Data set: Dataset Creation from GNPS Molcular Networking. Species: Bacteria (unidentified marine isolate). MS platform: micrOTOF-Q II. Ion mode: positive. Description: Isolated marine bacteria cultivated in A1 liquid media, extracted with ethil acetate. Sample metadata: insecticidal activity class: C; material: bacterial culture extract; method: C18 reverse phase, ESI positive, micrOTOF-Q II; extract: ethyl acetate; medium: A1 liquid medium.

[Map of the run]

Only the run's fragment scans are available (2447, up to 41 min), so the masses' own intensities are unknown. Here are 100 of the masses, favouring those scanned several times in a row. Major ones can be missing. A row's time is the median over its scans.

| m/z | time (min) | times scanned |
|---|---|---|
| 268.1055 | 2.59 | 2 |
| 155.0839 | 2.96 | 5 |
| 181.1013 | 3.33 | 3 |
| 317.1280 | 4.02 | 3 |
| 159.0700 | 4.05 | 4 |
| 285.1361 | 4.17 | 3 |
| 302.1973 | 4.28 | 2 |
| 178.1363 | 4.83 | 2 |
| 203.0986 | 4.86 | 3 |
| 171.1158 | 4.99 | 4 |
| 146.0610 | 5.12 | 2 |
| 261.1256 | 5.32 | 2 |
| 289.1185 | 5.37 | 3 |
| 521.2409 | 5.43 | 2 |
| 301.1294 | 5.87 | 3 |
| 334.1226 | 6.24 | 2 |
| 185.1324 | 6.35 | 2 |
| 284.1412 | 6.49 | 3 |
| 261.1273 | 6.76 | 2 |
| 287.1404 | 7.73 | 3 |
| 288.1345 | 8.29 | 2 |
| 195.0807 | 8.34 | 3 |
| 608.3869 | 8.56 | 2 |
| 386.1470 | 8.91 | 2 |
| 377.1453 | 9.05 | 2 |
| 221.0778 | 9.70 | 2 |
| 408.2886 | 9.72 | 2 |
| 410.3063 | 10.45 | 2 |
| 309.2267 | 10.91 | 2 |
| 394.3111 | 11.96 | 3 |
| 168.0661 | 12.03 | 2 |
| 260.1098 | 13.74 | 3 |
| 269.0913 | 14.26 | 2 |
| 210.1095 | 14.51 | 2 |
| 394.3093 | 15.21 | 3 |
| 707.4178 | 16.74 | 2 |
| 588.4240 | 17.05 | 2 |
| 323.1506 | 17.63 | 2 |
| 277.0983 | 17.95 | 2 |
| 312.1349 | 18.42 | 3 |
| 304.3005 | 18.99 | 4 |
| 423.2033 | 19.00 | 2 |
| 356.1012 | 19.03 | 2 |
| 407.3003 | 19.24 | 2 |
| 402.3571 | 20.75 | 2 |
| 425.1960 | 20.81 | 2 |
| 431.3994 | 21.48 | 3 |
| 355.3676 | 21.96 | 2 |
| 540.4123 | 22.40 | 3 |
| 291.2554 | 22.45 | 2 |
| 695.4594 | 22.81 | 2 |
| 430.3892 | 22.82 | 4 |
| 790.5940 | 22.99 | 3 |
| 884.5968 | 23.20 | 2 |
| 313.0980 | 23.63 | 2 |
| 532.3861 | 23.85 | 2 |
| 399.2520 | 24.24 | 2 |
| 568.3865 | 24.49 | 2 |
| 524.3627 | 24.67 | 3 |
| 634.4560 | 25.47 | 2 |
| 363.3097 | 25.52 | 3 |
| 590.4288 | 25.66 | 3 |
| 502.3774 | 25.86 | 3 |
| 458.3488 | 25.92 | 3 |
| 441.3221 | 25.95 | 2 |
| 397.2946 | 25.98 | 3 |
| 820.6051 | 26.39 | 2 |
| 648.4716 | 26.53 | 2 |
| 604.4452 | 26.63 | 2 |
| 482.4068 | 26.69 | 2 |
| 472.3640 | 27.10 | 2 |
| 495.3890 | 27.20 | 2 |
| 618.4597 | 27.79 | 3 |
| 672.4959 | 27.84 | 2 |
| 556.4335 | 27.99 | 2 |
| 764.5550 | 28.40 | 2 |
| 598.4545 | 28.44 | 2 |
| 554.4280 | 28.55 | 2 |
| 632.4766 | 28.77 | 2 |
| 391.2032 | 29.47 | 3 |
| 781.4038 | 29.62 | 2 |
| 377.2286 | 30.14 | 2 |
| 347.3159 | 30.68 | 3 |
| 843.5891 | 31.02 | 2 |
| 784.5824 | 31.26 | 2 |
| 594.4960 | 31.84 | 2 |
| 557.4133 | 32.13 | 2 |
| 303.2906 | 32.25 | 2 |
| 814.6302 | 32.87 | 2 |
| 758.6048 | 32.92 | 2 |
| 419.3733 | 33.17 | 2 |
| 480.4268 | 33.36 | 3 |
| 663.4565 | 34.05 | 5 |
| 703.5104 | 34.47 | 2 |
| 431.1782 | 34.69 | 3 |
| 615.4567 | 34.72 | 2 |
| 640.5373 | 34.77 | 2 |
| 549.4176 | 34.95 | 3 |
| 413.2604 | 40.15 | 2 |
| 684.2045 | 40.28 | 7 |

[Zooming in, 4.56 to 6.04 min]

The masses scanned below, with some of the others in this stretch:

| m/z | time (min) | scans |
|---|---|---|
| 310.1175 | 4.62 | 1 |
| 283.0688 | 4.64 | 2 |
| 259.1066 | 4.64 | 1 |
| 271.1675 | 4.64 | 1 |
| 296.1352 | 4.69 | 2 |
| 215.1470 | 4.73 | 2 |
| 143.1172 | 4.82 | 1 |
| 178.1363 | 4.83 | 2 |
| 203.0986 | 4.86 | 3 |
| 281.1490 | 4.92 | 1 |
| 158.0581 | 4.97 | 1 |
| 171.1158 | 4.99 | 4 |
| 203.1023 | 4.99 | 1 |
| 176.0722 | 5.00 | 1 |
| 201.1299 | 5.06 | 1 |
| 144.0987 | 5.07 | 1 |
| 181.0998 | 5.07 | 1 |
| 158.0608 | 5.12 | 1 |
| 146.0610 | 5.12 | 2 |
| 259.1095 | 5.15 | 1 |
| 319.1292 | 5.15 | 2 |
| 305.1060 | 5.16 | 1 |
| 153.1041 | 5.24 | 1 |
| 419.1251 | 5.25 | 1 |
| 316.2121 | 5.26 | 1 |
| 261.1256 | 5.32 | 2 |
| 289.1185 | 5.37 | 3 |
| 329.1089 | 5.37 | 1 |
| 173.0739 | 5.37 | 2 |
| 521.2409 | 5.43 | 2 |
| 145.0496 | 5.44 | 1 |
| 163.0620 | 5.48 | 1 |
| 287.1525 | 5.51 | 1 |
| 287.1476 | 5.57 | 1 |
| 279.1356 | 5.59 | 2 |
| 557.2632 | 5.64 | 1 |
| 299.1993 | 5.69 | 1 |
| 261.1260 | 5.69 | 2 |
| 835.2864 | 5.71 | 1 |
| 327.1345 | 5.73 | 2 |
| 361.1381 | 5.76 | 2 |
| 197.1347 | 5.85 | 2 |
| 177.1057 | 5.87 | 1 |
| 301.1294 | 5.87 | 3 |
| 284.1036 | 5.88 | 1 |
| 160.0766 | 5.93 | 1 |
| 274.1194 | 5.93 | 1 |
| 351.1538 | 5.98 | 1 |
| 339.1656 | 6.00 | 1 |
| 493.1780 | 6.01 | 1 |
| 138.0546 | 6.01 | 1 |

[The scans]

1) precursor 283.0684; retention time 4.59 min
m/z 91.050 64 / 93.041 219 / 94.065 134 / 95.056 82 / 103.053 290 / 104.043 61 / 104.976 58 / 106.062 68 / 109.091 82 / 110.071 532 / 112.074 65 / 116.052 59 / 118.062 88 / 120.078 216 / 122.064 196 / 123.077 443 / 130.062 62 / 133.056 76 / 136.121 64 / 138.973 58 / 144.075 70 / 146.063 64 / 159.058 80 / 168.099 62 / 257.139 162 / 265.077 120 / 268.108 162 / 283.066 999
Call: Tentative composition C11H15N4OS2+. This scan alone may not settle the call.

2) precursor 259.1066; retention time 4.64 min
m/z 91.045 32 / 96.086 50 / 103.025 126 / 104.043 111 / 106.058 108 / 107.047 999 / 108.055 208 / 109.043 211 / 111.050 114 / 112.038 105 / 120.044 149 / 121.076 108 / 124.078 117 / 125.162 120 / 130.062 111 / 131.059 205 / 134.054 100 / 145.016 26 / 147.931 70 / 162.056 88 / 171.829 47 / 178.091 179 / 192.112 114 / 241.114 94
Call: The ion is C14H15N2O3+. Another ion of the same compound would help confirm this. Estimated probability 0.90.
Peak assignments:
  107.047 = C7H7O+ loss of C7H8N2O2
  112.038 = C5H6NO2+ loss of C9H9NO
  120.044 = C7H6NO+ loss of C7H9NO2
  121.076 = C7H9N2+ loss of C7H6O3
  131.059 = C8H7N2+ loss of C6H8O3

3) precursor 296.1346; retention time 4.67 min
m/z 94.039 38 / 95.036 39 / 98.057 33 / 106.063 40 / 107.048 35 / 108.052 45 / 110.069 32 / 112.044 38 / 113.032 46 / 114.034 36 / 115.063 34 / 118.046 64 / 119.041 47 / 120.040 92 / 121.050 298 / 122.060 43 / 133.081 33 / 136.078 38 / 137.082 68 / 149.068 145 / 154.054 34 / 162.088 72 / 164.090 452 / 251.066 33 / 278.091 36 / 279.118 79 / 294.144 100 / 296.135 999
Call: [M+H]+ of C12H17N5O4; probably N6,N6-Dimethyladenosine, CN(C)c1ncnc2c1ncn2C1OC(CO)C(O)C1O or a near isomer. Estimated probability 0.89. Class: Purine nucleosides.
Candidates for C12H17N5O4 [M+H]+, with the chance of each:
  N6,N6-Dimethyladenosine, CN(C)c1ncnc2c1ncn2C1OC(CO)C(O)C1O: 0.25
  CN(C)c1ncnc2ncn(C3OC(CO)C(O)C3O)c12: 0.11
  CN(C)c1nc2cncnc2n1C1OC(CO)C(O)C1O: 0.04
  2-[6-(dimethylamino)purin-9-yl]oxane-3,4,5-triol, CN(C)c1ncnc2c1ncn2C1OCC(O)C(O)C1O: 0.04
  other: 0.56
Peak assignments:
  94.039 = C4H4N3+
  106.063 = C7H8N+ loss of C5H10N4O4
  107.048 = C7H7O+ loss of C5H11N5O3
  110.069 = C5H8N3+ loss of C7H10N2O4
  122.060 = C7H8NO+ loss of C5H10N4O3
  162.088 = C5H12N3O3+ loss of C7H6N2O
  296.135 = precursor

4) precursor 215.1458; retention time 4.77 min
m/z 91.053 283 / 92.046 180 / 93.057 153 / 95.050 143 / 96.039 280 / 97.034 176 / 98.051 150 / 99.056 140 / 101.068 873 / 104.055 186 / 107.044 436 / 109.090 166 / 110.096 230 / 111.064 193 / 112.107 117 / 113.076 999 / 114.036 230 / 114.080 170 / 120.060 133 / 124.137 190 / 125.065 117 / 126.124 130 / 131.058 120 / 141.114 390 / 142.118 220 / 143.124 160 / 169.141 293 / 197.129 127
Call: Low-mass fragments fit 111.064 C4H7N4+. No confident formula. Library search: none.

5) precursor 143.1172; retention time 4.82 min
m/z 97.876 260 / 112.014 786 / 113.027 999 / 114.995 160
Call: Tentative composition C7H15N2O+. Much of the strong signal is not assigned to this ion.

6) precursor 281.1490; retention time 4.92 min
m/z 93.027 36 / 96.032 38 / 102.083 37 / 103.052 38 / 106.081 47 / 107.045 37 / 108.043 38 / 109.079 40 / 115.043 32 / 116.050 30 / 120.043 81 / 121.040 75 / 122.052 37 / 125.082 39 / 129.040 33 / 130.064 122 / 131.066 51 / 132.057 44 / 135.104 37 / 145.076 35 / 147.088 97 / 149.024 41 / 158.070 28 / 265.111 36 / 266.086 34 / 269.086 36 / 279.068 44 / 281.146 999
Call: Candidate ion formulas, none certain: C14H21N2O4+ 0.25. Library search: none.

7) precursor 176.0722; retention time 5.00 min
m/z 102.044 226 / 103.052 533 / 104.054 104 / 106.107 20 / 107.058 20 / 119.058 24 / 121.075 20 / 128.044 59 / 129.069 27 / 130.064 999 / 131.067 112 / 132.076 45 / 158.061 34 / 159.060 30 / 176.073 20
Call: C10H10NO2+; most likely C10H9NO2 as [M+H]+. No structure assigned. This scan alone may not settle the call. Estimated probability 0.87.
Peak assignments:
  103.052 = C8H7+ loss of C2H3NO2
  130.064 = C9H8N+ loss of CH2O2

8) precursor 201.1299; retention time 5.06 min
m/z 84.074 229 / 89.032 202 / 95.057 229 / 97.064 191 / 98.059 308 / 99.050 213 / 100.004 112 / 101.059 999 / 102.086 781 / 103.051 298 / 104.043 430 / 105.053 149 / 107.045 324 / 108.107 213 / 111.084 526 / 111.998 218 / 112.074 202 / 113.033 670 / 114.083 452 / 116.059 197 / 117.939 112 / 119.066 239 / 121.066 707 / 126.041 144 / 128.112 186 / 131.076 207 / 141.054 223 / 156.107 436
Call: Mass differences fit CH3NO to 156.107. No confident formula. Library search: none.

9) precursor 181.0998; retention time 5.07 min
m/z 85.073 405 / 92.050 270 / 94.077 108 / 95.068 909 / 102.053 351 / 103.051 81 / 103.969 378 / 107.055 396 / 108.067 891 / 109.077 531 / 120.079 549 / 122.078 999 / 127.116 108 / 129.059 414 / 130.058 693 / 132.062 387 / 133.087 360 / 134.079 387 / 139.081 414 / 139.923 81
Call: Low-mass fragments fit 109.077 C6H9N2+. No confident formula. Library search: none.

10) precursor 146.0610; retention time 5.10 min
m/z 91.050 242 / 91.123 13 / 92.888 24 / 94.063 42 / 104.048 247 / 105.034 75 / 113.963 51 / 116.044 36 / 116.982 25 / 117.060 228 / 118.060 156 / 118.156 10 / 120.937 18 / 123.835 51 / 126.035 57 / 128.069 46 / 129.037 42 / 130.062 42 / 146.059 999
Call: The ion is C9H8NO+. This scan alone may not settle the call.

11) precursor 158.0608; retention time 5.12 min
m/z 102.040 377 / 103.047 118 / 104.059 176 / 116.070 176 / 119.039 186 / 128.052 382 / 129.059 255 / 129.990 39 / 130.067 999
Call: Tentative composition C10H8NO+. Another ion of the same compound would help confirm this.

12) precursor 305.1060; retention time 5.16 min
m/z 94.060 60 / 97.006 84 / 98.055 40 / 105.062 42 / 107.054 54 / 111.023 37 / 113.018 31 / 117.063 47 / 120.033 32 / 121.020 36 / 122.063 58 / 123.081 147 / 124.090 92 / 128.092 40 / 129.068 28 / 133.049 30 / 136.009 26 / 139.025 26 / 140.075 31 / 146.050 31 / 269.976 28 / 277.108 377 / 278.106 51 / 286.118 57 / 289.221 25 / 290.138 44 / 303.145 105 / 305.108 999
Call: Mass differences fit CO to 277.108. Candidate ion formulas, none certain: C14H17N4O2S+ 0.11. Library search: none.

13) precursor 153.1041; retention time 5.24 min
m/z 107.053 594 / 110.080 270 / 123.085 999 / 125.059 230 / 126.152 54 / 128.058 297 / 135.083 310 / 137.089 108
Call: Tentative composition C8H13N2O+. This scan alone may not settle the call. Much of the strong signal is not assigned to this ion.

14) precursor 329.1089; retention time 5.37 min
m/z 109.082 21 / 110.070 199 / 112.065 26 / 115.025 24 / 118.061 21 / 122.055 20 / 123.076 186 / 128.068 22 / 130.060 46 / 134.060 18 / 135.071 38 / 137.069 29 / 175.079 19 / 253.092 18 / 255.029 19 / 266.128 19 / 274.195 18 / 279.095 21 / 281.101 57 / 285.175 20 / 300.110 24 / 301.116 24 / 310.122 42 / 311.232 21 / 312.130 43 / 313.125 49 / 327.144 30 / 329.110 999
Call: Mass differences fit CH4S to 281.101. Candidate ion formulas, none certain: C12H17N4O7+ 0.09. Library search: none.

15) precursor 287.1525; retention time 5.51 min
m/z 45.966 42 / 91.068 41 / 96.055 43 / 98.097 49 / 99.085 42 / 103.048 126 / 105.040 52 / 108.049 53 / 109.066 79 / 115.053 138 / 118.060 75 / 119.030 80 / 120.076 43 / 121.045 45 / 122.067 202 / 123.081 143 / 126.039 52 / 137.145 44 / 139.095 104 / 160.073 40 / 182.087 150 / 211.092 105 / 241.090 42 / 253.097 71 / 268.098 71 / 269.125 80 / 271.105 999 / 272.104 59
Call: Low-mass fragments fit 123.081 C8H11O+, 103.048 C3H7N2O2+. No confident formula. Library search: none.

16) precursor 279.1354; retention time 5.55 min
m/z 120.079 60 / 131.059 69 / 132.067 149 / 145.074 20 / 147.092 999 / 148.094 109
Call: [M+H]+ of C14H18N2O4, probably alpha-ribazole, Cc1cc2ncn(C3OC(CO)C(O)C3O)c2cc1C. Estimated probability 0.81. Class: Nucleoside and nucleotide analogues.
Candidates for C14H18N2O4 [M+H]+, with the chance of each:
  alpha-ribazole, Cc1cc2ncn(C3OC(CO)C(O)C3O)c2cc1C: 0.81
  other: 0.19
Peak assignments:
  120.079 = C8H10N+ loss of C6H9NO4
  131.059 = C8H7N2+ loss of C6H12O4
  147.092 = C9H11N2+ from *n1cnc2cc(C)c(C)cc21

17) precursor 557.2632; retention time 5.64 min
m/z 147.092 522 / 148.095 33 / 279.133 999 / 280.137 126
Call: Appears at about the same time as scan 16, and together they fit one molecule, C14H18N2O4, as [M+H]+ there and [2M+H]+ here. [2M+H]+ of C14H18N2O4, probably alpha-ribazole, Cc1cc2ncn(C3OC(CO)C(O)C3O)c2cc1C. Another ion of the same compound would help confirm this. Estimated probability 0.71.
Peak assignments:
  147.092 = C9H11N2+ from *n1cnc2cc(C)c(C)cc21
  279.133 = C14H19N2O4+

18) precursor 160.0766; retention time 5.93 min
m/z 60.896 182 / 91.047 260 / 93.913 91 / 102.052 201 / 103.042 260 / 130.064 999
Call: C10H10NO+; most likely C10H9NO as [M+H]+. No structure assigned. Estimated probability 0.85.
Candidates for C10H9NO [M+H]+, with the chance of each:
  quinolin-4-ylmethanol, OCc1ccnc2ccccc12: 0.35
  other: 0.65
Peak assignments:
  130.064 = C9H8N+ loss of CH2O

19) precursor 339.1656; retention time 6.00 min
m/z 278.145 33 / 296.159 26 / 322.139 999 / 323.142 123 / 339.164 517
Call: The ion is C15H23N4O5+. Estimated probability 0.99.
Candidates for C15H22N4O5 [M+H]+, with the chance of each:
  Cc1cc2nc(NC(N)=O)n(CC(O)C(O)C(O)CO)c2cc1C (in silico): 0.14
  other: 0.86
Peak assignments:
  322.139 = C15H20N3O5+ loss of NH3
  339.164 = precursor

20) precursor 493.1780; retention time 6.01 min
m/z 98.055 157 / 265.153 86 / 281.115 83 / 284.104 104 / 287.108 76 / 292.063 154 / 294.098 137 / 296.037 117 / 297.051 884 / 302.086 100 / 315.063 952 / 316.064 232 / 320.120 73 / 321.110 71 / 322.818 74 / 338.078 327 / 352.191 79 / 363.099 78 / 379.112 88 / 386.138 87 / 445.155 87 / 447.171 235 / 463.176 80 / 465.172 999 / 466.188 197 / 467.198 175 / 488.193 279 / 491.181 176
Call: Mass differences fit CH2O2 to 447.171. Candidate ion formulas, none certain: C30H25N2O5+ 0.17. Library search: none.

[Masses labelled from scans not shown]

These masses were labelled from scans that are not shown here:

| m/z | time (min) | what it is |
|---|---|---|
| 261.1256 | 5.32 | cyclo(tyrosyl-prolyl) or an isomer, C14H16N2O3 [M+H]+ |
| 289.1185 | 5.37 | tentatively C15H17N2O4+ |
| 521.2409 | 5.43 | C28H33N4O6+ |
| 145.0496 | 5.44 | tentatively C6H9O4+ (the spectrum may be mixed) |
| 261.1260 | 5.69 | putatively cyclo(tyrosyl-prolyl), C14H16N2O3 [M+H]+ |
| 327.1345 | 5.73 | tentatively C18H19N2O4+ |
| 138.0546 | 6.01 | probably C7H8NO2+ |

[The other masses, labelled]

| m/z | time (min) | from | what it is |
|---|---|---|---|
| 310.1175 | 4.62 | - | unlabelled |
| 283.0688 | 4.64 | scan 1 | tentatively C11H15N4OS2+ |
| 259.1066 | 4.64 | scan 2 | probably C14H15N2O3+ |
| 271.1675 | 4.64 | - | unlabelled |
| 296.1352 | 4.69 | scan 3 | likely N6,N6-Dimethyladenosine or an isomer, C12H17N5O4 [M+H]+ |
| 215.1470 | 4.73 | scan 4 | unlabelled |
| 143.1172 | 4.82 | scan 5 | tentatively C7H15N2O+ (the spectrum may be mixed) |
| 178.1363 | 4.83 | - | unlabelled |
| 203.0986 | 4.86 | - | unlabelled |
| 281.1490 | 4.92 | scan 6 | unlabelled |
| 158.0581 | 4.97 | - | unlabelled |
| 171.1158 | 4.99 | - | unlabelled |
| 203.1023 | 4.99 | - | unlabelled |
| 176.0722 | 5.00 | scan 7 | probably C10H9NO2 [M+H]+ |
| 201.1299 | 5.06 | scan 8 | unlabelled |
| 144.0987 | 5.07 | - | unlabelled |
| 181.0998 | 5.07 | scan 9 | unlabelled |
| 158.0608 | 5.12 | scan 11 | tentatively C10H8NO+ |
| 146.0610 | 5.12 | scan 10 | probably C9H8NO+ |
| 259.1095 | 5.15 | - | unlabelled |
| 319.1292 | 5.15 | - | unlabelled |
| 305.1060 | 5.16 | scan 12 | unlabelled |
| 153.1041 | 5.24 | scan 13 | tentatively C8H13N2O+ (the spectrum may be mixed) |
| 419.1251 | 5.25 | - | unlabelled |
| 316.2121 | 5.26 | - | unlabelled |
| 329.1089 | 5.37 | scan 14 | unlabelled |
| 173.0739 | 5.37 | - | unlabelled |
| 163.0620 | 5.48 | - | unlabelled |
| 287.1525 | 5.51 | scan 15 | unlabelled |
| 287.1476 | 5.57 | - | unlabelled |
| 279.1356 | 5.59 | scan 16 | likely alpha-ribazole, C14H18N2O4 [M+H]+ |
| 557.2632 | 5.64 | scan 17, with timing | probably [2M+H]+ of the molecule that gives 279.1356 (likely alpha-ribazole) |
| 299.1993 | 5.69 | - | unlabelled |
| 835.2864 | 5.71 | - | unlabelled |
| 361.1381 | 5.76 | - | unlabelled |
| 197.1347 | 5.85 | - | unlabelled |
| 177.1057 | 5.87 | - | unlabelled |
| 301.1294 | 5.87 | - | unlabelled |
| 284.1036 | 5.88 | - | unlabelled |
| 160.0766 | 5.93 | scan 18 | probably C10H9NO [M+H]+ |
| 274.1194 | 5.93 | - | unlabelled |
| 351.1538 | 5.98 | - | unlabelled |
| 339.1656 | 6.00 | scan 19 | C15H23N4O5+ |
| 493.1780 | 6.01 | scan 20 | unlabelled |

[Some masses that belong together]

- At 5.59 min, 2 masses probably come from one molecule, likely alpha-ribazole (C14H18N2O4): 279.1356 [M+H]+ and 557.2632 [2M+H]+.